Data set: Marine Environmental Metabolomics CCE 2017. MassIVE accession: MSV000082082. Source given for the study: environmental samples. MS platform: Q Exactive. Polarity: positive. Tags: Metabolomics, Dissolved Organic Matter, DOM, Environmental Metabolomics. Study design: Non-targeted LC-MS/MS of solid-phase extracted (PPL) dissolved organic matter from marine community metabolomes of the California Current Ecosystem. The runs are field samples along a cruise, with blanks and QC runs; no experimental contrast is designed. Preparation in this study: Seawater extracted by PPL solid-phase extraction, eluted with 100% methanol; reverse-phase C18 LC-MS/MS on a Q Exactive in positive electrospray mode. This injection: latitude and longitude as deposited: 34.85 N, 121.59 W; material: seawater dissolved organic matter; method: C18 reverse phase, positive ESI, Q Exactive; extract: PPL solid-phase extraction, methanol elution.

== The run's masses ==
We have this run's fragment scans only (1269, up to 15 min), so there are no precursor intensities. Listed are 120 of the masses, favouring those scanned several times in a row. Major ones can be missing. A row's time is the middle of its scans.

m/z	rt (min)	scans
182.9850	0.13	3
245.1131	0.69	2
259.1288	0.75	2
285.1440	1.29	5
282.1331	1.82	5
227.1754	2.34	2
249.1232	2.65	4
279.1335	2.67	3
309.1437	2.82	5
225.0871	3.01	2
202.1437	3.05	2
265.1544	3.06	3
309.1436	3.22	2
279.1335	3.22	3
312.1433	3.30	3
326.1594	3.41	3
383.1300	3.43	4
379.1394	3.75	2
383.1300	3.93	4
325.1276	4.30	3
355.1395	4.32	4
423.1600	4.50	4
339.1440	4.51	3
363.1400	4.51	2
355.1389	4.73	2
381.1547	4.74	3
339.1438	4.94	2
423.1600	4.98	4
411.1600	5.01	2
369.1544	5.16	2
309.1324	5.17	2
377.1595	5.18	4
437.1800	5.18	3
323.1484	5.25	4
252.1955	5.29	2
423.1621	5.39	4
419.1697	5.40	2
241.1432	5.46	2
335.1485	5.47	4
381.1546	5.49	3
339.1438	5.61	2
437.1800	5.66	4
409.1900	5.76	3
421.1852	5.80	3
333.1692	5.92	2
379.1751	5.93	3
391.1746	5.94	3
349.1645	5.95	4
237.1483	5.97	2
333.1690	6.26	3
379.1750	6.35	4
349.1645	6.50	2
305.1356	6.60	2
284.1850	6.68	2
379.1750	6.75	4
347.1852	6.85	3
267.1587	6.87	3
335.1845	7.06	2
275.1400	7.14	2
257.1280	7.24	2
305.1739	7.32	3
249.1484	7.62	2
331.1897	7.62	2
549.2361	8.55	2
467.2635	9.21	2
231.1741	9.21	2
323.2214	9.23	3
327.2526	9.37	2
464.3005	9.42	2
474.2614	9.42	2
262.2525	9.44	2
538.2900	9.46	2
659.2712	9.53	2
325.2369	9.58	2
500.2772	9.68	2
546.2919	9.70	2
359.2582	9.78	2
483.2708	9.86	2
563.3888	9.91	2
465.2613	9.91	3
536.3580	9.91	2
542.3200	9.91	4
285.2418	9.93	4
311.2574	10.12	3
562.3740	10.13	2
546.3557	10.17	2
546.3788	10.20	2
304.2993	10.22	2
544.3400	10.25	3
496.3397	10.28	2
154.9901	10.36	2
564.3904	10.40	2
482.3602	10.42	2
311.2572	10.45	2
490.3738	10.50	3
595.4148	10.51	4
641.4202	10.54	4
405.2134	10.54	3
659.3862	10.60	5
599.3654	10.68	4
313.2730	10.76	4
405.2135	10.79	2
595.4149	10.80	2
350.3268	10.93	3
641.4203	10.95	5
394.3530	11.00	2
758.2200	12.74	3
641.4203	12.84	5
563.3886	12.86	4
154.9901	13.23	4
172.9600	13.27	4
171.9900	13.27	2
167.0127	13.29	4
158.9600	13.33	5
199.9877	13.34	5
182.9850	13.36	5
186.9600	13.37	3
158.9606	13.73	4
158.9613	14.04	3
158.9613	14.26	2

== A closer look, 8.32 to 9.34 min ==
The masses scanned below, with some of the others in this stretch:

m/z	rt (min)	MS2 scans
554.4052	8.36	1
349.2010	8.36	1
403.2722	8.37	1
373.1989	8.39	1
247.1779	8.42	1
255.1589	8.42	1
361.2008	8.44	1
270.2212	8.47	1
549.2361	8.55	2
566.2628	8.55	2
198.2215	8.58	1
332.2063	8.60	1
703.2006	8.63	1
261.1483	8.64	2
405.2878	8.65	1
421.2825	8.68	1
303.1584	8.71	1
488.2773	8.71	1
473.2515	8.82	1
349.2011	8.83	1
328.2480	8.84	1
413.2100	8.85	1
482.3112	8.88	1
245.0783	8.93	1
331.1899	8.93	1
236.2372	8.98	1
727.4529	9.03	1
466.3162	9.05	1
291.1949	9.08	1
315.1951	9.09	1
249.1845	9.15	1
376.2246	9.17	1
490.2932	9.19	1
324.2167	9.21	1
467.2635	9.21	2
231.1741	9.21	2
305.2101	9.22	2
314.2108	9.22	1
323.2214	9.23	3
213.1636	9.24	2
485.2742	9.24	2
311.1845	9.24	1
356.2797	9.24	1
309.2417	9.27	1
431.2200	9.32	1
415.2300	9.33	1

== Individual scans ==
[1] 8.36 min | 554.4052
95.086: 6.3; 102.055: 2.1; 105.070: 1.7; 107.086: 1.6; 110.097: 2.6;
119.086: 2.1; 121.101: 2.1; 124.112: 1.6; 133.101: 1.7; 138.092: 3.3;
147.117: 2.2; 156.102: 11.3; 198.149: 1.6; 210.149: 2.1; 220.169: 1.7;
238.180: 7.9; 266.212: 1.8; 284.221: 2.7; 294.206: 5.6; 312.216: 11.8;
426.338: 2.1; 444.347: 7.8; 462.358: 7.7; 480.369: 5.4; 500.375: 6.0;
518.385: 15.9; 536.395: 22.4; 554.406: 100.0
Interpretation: C31H56NO7+; most likely C31H55NO7 as [M+H]+. No structure assigned. (p = 0.89).
Peaks: 95.086 = C7H11+; 102.055 = C4H8NO2+; 105.070 = C8H9+; 107.086 = C8H11+; 110.097 = C7H12N+; 119.086 = C9H11+; 121.101 = C9H13+; 124.112 = C8H14N+; 138.092 = C8H12NO+; 147.117 = C11H15+; 156.102 = C8H14NO2+; 198.149 = C11H20NO2+; 210.149 = C12H20NO2+; 220.169 = C14H22NO+; 238.180 = C14H24NO2+; 266.212 = C16H28NO2+; 284.221 = C16H30NO3+; 294.206 = C17H28NO3+; 312.216 = C17H30NO4+; 426.338 = C28H44NO2+; 444.347 = C28H46NO3+; 462.358 = C28H48NO4+ loss of C3H8O3; 480.369 = C28H50NO5+ loss of C3H6O2; 500.375 = C31H50NO4+ loss of 3 H2O; 518.385 = C31H52NO5+ loss of 2 H2O; 536.395 = C31H54NO6+ loss of H2O; 554.406 = precursor

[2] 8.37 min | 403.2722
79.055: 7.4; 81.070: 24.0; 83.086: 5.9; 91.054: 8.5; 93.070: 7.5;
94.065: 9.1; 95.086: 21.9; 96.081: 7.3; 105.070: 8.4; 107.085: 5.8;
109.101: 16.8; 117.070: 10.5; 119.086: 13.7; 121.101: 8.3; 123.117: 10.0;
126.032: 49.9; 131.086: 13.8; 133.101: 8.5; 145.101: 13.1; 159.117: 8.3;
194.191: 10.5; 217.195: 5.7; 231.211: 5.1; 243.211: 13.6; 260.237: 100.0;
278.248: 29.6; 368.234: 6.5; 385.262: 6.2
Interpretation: Fragments with one fitting formula: 159.117 C12H15+, 131.086 C10H11+, 123.117 C9H15+, 121.101 C9H13+, 119.086 C9H11+, 117.070 C9H9+, 109.101 C8H13+, 107.085 C8H11+, 105.070 C8H9+, 96.081 C6H10N+, 95.086 C7H11+, 94.065 C6H8N+, 93.070 C7H9+, 91.054 C7H7+, 83.086 C6H11+, 81.070 C6H9+, 79.055 C6H7+. Formula candidates: C21H40ClN2O3+, score 0.12. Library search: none.

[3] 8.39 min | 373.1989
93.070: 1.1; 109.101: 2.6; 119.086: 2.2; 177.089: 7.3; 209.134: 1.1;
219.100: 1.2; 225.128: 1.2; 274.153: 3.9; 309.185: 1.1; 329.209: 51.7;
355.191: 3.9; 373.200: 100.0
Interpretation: Ion formula probably C20H30NaO5+. Another ion of the same compound would help confirm this. (p = 0.86).
Peaks: 109.101 = C8H13+; 119.086 = C9H11+; 177.089 = C9H14NaO2+; 329.209 = C19H30NaO3+ loss of CO2; 373.200 = precursor

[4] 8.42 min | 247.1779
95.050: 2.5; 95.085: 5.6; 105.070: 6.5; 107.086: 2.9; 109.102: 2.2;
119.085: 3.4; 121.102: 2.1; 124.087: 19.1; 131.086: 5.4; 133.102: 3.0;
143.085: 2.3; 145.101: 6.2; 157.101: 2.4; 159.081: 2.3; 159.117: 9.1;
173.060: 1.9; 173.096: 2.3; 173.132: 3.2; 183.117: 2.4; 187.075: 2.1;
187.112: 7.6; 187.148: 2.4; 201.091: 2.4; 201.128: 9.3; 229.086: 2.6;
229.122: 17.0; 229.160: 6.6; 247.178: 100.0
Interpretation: Ion formula C13H24N2NaO+; adduct and structure open. Another ion of the same compound would help confirm this.

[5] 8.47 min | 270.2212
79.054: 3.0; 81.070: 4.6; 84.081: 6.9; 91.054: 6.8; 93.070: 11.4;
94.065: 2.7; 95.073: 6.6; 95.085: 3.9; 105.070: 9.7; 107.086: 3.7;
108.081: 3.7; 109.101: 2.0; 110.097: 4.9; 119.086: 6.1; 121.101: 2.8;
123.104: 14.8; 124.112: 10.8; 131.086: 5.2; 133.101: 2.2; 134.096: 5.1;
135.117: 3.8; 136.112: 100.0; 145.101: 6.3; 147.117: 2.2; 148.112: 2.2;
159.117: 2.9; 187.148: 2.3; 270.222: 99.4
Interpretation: C19H28N+; most likely C19H27N as [M+H]+. No structure assigned. (p = 0.79).
Peaks: 81.070 = C6H9+; 84.081 = C5H10N+; 91.054 = C7H7+; 93.070 = C7H9+; 105.070 = C8H9+; 110.097 = C7H12N+; 119.086 = C9H11+; 124.112 = C8H14N+; 131.086 = C10H11+; 134.096 = C9H12N+; 136.112 = C9H14N+; 270.222 = precursor

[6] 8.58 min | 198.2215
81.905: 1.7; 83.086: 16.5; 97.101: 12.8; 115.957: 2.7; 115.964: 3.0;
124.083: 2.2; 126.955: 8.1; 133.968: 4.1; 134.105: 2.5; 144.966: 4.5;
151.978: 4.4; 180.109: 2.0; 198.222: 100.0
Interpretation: Ion formula C13H28N+; adduct and structure open.

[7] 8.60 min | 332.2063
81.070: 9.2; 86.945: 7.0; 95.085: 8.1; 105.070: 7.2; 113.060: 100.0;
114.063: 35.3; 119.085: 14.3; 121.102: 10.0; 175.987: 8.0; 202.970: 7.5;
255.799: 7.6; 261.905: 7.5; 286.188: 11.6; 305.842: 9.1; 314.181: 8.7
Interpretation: Fragments with one fitting formula: 121.102 C9H13+, 119.085 C9H11+, 113.060 C6H9O2+, 105.070 C8H9+, 95.085 C7H11+, 81.070 C6H9+. No confident formula. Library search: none.

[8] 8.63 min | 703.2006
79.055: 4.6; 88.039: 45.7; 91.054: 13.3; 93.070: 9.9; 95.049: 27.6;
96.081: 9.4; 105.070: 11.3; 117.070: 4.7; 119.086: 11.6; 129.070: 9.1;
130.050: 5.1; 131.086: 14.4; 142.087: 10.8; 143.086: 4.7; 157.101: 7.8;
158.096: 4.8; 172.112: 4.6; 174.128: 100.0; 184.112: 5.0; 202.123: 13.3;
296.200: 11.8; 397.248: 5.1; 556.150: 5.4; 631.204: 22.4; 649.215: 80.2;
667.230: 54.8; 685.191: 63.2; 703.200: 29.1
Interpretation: Neutral losses: H2O to 685.191. Fragments with one fitting formula: 174.128 C12H16N+, 157.101 C12H13+, 131.086 C10H11+, 130.050 C5H8NO3+, 129.070 C10H9+, 119.086 C9H11+, 105.070 C8H9+, 96.081 C6H10N+, 95.049 C6H7O+, 93.070 C7H9+, 91.054 C7H7+, 88.039 C3H6NO2+. No confident formula. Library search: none.

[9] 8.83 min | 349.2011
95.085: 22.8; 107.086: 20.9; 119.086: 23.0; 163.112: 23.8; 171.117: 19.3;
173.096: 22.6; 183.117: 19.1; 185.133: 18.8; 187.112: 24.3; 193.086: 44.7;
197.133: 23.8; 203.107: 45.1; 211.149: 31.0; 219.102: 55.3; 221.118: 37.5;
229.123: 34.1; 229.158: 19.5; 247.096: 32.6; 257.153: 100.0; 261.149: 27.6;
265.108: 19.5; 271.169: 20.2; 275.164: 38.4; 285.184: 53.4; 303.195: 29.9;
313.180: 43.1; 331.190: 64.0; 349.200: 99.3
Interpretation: Ion formula C20H29O5+; adduct and structure open. (p = 1.00).
Peaks: 95.085 = C7H11+; 107.086 = C8H11+; 119.086 = C9H11+; 163.112 = C11H15O+; 171.117 = C13H15+; 173.096 = C12H13O+; 183.117 = C14H15+; 185.133 = C14H17+; 187.112 = C13H15O+; 193.086 = C11H13O3+; 197.133 = C15H17+; 203.107 = C13H15O2+; 211.149 = C16H19+; 219.102 = C13H15O3+; 221.118 = C13H17O3+; 229.123 = C15H17O2+; 247.096 = C14H15O4+; 257.153 = C17H21O2+ loss of C3H8O3; 261.149 = C16H21O3+ loss of C4H8O2; 271.169 = C18H23O2+ loss of C2H6O3; 275.164 = C17H23O3+ loss of C3H6O2; 303.195 = C19H27O3+ loss of CH2O2; 313.180 = C20H25O3+ loss of 2 H2O; 331.190 = C20H27O4+ loss of H2O; 349.200 = precursor

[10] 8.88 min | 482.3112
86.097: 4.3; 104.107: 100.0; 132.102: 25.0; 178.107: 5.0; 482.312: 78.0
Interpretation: [M+H]+ of C26H43NO7; a weak lead is CCC=CCC=CCC=CCC=CCCC(=O)OCC(O)COC(OCC[N+](C)(C)C)C(=O)[O-] or something close to it. (p = 0.51).
Peaks: 86.097 = C5H12N+; 104.107 = C5H14NO+; 132.102 = C6H14NO2+; 178.107 = C7H16NO4+; 482.312 = precursor

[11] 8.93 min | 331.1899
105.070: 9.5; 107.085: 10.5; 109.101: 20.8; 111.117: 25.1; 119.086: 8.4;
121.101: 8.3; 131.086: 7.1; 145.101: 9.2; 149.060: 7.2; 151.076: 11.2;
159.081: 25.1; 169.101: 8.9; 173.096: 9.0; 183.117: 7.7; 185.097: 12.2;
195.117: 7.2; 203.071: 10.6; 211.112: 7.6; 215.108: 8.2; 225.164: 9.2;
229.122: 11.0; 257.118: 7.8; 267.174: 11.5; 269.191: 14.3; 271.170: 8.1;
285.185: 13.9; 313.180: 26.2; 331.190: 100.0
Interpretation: Ion formula C20H27O4+; adduct and structure open. (p = 1.00).
Peaks: 105.070 = C8H9+; 107.085 = C8H11+; 109.101 = C8H13+; 111.117 = C8H15+; 119.086 = C9H11+; 121.101 = C9H13+; 131.086 = C10H11+; 149.060 = C9H9O2+; 151.076 = C9H11O2+; 159.081 = C11H11O+; 169.101 = C13H13+; 173.096 = C12H13O+; 183.117 = C14H15+; 185.097 = C13H13O+; 195.117 = C15H15+; 203.071 = C12H11O3+; 211.112 = C15H15O+; 215.108 = C14H15O2+; 225.164 = C17H21+; 229.122 = C15H17O2+; 257.118 = C16H17O3+ loss of C4H10O; 267.174 = C19H23O+ loss of CH2O2 + H2O; 269.191 = C19H25O+ loss of CH2O3; 271.170 = C18H23O2+ loss of C2H4O2; 285.185 = C19H25O2+ loss of CH2O2; 313.180 = C20H25O3+ loss of H2O; 331.190 = precursor

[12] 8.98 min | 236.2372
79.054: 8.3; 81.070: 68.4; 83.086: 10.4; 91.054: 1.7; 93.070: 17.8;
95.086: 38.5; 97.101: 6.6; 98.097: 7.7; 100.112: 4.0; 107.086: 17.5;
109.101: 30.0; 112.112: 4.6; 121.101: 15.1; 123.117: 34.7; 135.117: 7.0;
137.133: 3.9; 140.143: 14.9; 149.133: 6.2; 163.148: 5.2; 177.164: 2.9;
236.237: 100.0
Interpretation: C16H30N+; most likely C16H29N as [M+H]+. No structure assigned. (p = 0.88).
Peaks: 79.054 = C6H7+; 81.070 = C6H9+; 83.086 = C6H11+; 93.070 = C7H9+; 95.086 = C7H11+; 97.101 = C7H13+; 98.097 = C6H12N+; 100.112 = C6H14N+; 107.086 = C8H11+; 109.101 = C8H13+; 112.112 = C7H14N+; 121.101 = C9H13+; 123.117 = C9H15+; 135.117 = C10H15+; 137.133 = C10H17+ loss of C6H13N; 140.143 = C9H18N+ loss of C7H12; 149.133 = C11H17+ loss of C5H13N; 163.148 = C12H19+ loss of C4H11N; 177.164 = C13H21+ loss of C3H9N; 236.237 = precursor

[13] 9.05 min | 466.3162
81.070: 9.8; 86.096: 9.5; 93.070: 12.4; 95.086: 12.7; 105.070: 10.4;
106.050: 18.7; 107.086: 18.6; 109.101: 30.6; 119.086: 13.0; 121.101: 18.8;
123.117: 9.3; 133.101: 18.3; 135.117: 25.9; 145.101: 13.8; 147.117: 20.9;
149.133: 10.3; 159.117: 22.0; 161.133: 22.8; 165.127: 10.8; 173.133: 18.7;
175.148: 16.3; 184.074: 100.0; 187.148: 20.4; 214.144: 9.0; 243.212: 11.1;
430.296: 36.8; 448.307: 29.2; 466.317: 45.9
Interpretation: Precursor ion composition C26H44NO6+; no structure assigned.
Peaks: 81.070 = C6H9+; 86.096 = C5H12N+; 93.070 = C7H9+; 95.086 = C7H11+; 105.070 = C8H9+; 106.050 = C3H8NO3+; 107.086 = C8H11+; 109.101 = C8H13+; 119.086 = C9H11+; 121.101 = C9H13+; 123.117 = C9H15+; 135.117 = C10H15+; 147.117 = C11H15+; 149.133 = C11H17+; 159.117 = C12H15+; 161.133 = C12H17+; 165.127 = C11H17O+; 173.133 = C13H17+; 175.148 = C13H19+; 187.148 = C14H19+; 214.144 = C11H20NO3+; 243.212 = C18H27+; 430.296 = C26H40NO4+ loss of 2 H2O; 448.307 = C26H42NO5+ loss of H2O; 466.317 = precursor

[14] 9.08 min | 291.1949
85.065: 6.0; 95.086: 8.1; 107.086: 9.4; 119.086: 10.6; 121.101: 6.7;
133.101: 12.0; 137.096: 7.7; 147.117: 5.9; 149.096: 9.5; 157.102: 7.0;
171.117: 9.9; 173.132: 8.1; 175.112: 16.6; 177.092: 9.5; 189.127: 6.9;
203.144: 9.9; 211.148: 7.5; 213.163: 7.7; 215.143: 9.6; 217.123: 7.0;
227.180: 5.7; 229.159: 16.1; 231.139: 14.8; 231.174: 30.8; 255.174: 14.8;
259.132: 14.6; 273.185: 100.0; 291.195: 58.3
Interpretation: C18H27O3+; most likely C18H26O3 as [M+H]+. No structure assigned. (p = 0.94).
Peaks: 85.065 = C5H9O+; 95.086 = C7H11+; 107.086 = C8H11+; 119.086 = C9H11+; 121.101 = C9H13+; 137.096 = C9H13O+; 147.117 = C11H15+; 149.096 = C10H13O+; 157.102 = C12H13+; 171.117 = C13H15+; 173.132 = C13H17+; 175.112 = C12H15O+; 177.092 = C11H13O2+; 189.127 = C13H17O+; 203.144 = C14H19O+ loss of C4H8O2; 211.148 = C16H19+; 213.163 = C16H21+ loss of C2H6O3; 215.143 = C15H19O+ loss of C3H8O2; 217.123 = C14H17O2+ loss of C4H10O; 227.180 = C17H23+ loss of CH2O2 + H2O; 229.159 = C16H21O+ loss of C2H6O2; 231.139 = C15H19O2+ loss of C3H8O; 231.174 = C16H23O+ loss of C2H4O2; 255.174 = C18H23O+ loss of 2 H2O; 273.185 = C18H25O2+ loss of H2O; 291.195 = precursor

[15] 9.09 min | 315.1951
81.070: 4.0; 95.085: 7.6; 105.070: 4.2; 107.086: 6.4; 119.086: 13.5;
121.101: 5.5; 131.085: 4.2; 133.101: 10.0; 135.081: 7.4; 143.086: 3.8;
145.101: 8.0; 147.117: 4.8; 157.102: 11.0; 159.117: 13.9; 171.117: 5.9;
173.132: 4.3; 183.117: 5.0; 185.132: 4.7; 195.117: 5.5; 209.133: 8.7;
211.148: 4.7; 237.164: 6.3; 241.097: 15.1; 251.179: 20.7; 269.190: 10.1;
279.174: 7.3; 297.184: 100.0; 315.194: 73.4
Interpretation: Level 3: related to the [M+H-H2O]+ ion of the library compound, CC1(C(=O)O)CCCC2(C)C1CCC13CC(CCC21)C1(CO)OC31, with -H2 (-2.0157 Da). 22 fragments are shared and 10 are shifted. Ion formula C20H27O3+. Treat the relationship as a lead only.
Peaks: 81.070 = C6H9+; 95.085 = C7H11+; 105.070 = C8H9+; 107.086 = C8H11+; 119.086 = C9H11+; 121.101 = C9H13+; 131.085 = C10H11+; 143.086 = C11H11+; 147.117 = C11H15+; 157.102 = C12H13+; 159.117 = C12H15+; 171.117 = C13H15+; 173.132 = C13H17+; 183.117 = C14H15+; 185.132 = C14H17+; 195.117 = C15H15+; 209.133 = C16H17+; 211.148 = C16H19+; 251.179 = C19H23+ loss of CH2O2 + H2O; 269.190 = C19H25O+ loss of CH2O2; 279.174 = C20H23O+ loss of 2 H2O; 297.184 = C20H25O2+ loss of H2O; 315.194 = precursor

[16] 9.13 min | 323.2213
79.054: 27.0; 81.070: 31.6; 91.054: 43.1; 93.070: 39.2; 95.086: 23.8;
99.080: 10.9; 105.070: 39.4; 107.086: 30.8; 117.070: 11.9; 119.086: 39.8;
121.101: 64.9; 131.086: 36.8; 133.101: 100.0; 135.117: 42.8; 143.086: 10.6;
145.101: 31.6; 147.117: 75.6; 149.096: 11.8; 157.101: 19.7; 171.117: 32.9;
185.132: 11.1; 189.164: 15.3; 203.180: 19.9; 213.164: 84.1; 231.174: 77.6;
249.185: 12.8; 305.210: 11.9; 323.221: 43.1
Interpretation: Ion formula C19H31O4+; adduct and structure open. (p = 1.00).
Peaks: 79.054 = C6H7+; 81.070 = C6H9+; 91.054 = C7H7+; 93.070 = C7H9+; 95.086 = C7H11+; 99.080 = C6H11O+; 105.070 = C8H9+; 107.086 = C8H11+; 117.070 = C9H9+; 119.086 = C9H11+; 121.101 = C9H13+; 131.086 = C10H11+; 135.117 = C10H15+; 143.086 = C11H11+; 147.117 = C11H15+; 149.096 = C10H13O+; 157.101 = C12H13+; 171.117 = C13H15+; 189.164 = C14H21+; 203.180 = C15H23+; 213.164 = C16H21+; 231.174 = C16H23O+ loss of C3H8O3; 249.185 = C16H25O2+ loss of C3H6O2; 305.210 = C19H29O3+ loss of H2O; 323.221 = precursor

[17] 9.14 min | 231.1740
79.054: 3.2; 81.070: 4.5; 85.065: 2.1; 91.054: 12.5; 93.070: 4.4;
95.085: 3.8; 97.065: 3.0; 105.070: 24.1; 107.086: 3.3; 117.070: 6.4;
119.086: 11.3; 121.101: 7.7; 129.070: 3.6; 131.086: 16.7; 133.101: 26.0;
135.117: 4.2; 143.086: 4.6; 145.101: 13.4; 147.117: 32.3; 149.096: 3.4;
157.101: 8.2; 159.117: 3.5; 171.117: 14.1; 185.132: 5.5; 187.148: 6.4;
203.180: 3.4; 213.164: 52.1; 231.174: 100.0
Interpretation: Ion formula C16H23O+; adduct and structure open. (p = 1.00).
Peaks: 79.054 = C6H7+; 81.070 = C6H9+; 91.054 = C7H7+; 93.070 = C7H9+; 95.085 = C7H11+; 97.065 = C6H9O+; 105.070 = C8H9+; 107.086 = C8H11+; 117.070 = C9H9+; 119.086 = C9H11+; 121.101 = C9H13+; 129.070 = C10H9+; 131.086 = C10H11+; 135.117 = C10H15+ loss of C6H8O; 143.086 = C11H11+ loss of C5H12O; 147.117 = C11H15+ loss of C5H8O; 149.096 = C10H13O+ loss of C6H10; 157.101 = C12H13+ loss of C4H10O; 159.117 = C12H15+ loss of C4H8O; 171.117 = C13H15+ loss of C3H8O; 185.132 = C14H17+ loss of C2H6O; 187.148 = C14H19+ loss of C2H4O; 203.180 = C15H23+ loss of CO; 213.164 = C16H21+ loss of H2O; 231.174 = precursor

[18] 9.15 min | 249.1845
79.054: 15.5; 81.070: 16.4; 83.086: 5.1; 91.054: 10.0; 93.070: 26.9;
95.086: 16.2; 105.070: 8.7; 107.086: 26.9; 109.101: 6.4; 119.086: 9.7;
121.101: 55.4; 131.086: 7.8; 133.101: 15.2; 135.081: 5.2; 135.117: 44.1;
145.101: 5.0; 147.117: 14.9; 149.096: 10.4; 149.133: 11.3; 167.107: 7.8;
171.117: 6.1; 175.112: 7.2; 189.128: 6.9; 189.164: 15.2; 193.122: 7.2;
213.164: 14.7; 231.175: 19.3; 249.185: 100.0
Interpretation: Ion formula C16H25O2+; adduct and structure open. (p = 1.00).
Peaks: 79.054 = C6H7+; 81.070 = C6H9+; 83.086 = C6H11+; 91.054 = C7H7+; 93.070 = C7H9+; 95.086 = C7H11+; 105.070 = C8H9+; 107.086 = C8H11+; 109.101 = C8H13+; 119.086 = C9H11+; 121.101 = C9H13+; 131.086 = C10H11+; 135.081 = C9H11O+; 135.117 = C10H15+; 147.117 = C11H15+; 149.096 = C10H13O+; 149.133 = C11H17+; 167.107 = C10H15O2+ loss of C6H10; 171.117 = C13H15+; 175.112 = C12H15O+ loss of C4H10O; 189.128 = C13H17O+ loss of C3H8O; 189.164 = C14H21+ loss of C2H4O2; 193.122 = C12H17O2+ loss of C4H8; 213.164 = C16H21+ loss of 2 H2O; 231.175 = C16H23O+ loss of H2O; 249.185 = precursor

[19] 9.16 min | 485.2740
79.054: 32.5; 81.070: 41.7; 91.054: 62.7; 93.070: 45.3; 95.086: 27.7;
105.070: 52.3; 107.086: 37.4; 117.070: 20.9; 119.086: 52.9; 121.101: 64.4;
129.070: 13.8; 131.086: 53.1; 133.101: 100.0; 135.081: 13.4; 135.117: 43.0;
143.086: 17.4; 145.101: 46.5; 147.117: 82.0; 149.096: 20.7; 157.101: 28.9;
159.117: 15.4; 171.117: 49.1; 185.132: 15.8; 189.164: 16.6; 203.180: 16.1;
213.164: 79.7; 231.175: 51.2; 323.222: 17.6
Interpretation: Ion formula C25H41O9+; adduct and structure open. (p = 0.97).
Peaks: 79.054 = C6H7+; 81.070 = C6H9+; 91.054 = C7H7+; 93.070 = C7H9+; 95.086 = C7H11+; 105.070 = C8H9+; 107.086 = C8H11+; 117.070 = C9H9+; 119.086 = C9H11+; 121.101 = C9H13+; 129.070 = C10H9+; 131.086 = C10H11+; 135.081 = C9H11O+; 135.117 = C10H15+; 143.086 = C11H11+; 147.117 = C11H15+; 149.096 = C10H13O+; 157.101 = C12H13+; 159.117 = C12H15+; 171.117 = C13H15+; 185.132 = C14H17+; 189.164 = C14H21+; 203.180 = C15H23+; 213.164 = C16H21+; 231.175 = C16H23O+; 323.222 = C19H31O4+

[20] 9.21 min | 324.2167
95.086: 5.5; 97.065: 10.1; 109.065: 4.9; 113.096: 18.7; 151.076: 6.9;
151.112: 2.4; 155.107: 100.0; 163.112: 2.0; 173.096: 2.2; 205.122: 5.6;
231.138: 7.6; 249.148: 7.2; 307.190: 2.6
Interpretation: Ion formula C18H30NO4+; adduct and structure open. (p = 1.00).
Peaks: 95.086 = C7H11+; 97.065 = C6H9O+; 109.065 = C7H9O+; 113.096 = C7H13O+; 151.076 = C9H11O2+; 155.107 = C9H15O2+; 205.122 = C13H17O2+; 231.138 = C15H19O2+; 249.148 = C15H21O3+ loss of C3H9NO

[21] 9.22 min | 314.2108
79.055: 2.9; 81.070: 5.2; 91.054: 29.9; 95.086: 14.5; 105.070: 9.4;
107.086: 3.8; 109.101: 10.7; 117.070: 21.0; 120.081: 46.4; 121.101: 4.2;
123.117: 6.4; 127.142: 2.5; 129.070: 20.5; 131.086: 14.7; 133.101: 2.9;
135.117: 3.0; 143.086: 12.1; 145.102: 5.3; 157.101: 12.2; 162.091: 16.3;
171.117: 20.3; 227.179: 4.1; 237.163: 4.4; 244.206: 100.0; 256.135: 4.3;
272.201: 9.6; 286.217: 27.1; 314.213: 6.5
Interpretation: Ion formula probably C20H28NO2+. (p = 0.79).
Peaks: 81.070 = C6H9+; 91.054 = C7H7+; 95.086 = C7H11+; 105.070 = C8H9+; 109.101 = C8H13+; 117.070 = C9H9+; 120.081 = C8H10N+; 121.101 = C9H13+; 123.117 = C9H15+; 129.070 = C10H9+; 131.086 = C10H11+; 143.086 = C11H11+; 157.101 = C12H13+; 162.091 = C10H12NO+; 171.117 = C13H15+; 227.179 = C17H23+ loss of C3H5NO2; 237.163 = C18H21+ loss of C2H7NO2; 244.206 = C17H26N+ loss of C3H2O2; 272.201 = C18H26NO+ loss of C2H2O; 286.217 = C19H28NO+ loss of CO; 314.213 = precursor

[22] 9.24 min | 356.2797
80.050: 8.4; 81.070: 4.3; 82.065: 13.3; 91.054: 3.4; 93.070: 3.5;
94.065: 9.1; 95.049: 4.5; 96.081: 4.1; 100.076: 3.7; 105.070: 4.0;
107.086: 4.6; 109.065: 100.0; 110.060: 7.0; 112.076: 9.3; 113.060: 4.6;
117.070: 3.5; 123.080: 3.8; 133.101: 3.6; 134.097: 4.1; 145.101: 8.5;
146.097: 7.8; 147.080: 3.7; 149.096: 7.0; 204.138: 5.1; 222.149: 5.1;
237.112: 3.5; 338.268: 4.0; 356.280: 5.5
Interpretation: Ion formula C20H38NO4+; adduct and structure open. (p = 0.94).
Peaks: 80.050 = C5H6N+; 81.070 = C6H9+; 82.065 = C5H8N+; 94.065 = C6H8N+; 95.049 = C6H7O+; 96.081 = C6H10N+; 107.086 = C8H11+; 109.065 = C7H9O+; 110.060 = C6H8NO+; 112.076 = C6H10NO+; 113.060 = C6H9O2+; 134.097 = C9H12N+; 146.097 = C10H12N+; 149.096 = C10H13O+; 356.280 = precursor

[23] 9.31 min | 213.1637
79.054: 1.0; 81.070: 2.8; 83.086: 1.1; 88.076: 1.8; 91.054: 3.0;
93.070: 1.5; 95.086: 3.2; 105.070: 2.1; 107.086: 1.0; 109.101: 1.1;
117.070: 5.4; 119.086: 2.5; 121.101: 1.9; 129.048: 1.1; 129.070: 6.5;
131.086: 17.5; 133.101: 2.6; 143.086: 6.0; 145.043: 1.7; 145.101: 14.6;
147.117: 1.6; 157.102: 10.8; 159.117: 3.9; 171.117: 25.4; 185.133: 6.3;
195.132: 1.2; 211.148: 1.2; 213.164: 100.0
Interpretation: Ion formula C16H21+; adduct and structure open. (p = 1.00).
Peaks: 81.070 = C6H9+; 83.086 = C6H11+; 91.054 = C7H7+; 93.070 = C7H9+; 95.086 = C7H11+; 105.070 = C8H9+; 109.101 = C8H13+; 117.070 = C9H9+ loss of C7H12; 119.086 = C9H11+ loss of C7H10; 121.101 = C9H13+ loss of C7H8; 129.070 = C10H9+ loss of C6H12; 131.086 = C10H11+ loss of C6H10; 143.086 = C11H11+ loss of C5H10; 147.117 = C11H15+ loss of C5H6; 157.102 = C12H13+ loss of C4H8; 159.117 = C12H15+ loss of C4H6; 171.117 = C13H15+ loss of C3H6; 185.133 = C14H17+ loss of C2H4; 213.164 = precursor

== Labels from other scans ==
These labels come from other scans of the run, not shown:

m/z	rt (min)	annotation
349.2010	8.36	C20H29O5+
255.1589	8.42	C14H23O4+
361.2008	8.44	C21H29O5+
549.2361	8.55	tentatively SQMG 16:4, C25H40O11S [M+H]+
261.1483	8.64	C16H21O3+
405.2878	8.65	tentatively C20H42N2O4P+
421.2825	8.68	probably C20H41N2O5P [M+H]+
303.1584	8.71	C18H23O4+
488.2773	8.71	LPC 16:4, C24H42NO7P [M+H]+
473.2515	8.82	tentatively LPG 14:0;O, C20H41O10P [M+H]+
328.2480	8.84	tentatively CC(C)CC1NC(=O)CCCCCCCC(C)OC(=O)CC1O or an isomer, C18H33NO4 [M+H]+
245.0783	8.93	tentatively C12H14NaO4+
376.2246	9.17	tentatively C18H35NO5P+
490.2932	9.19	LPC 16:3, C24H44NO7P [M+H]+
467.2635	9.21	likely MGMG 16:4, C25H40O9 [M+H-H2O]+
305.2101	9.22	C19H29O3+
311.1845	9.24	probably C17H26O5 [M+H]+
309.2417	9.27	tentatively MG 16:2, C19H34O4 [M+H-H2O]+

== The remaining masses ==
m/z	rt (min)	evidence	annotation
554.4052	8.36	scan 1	probably C31H55NO7 [M+H]+
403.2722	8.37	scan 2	unknown
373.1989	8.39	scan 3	tentatively C20H30NaO5+
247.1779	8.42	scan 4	probably C13H24N2NaO+
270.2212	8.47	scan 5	probably C19H27N [M+H]+
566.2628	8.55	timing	probably [M+NH4]+ of the molecule that gives 549.2361 (tentatively SQMG 16:4)
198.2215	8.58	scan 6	probably C13H28N+
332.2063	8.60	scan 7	unknown
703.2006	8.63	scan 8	unknown
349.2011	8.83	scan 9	C20H29O5+
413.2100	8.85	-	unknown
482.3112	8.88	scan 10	tentatively CCC=CCC=CCC=CCC=CCCC(=O)OCC(O)COC(OCC[N+](C)(C)C)C(=O)[O-] or an isomer, C26H43NO7 [M+H]+
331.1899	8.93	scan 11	C20H27O4+
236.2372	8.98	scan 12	probably C16H29N [M+H]+
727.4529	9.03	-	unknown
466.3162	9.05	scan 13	C26H44NO6+
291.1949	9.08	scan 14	probably C18H26O3 [M+H]+
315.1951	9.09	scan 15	C20H27O3+
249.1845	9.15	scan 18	C16H25O2+
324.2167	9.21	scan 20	C18H30NO4+
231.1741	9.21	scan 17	C16H23O+
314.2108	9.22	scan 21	tentatively C20H28NO2+
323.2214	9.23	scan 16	C19H31O4+
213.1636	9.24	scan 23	C16H21+
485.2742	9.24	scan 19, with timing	probably [M+H]+ of the molecule that gives 467.2635 (likely MGMG 16:4)
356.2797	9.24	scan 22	C20H38NO4+
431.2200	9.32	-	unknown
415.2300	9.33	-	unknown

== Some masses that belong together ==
- At 8.55 min, 2 masses probably come from one molecule, tentatively SQMG 16:4 (C25H40O11S): 549.2361 [M+H]+ and 566.2628 [M+NH4]+.
- At 9.21 min, 2 masses probably come from one molecule, likely MGMG 16:4 (C25H40O9): 467.2635 [M+H-H2O]+ and 485.2742 [M+H]+.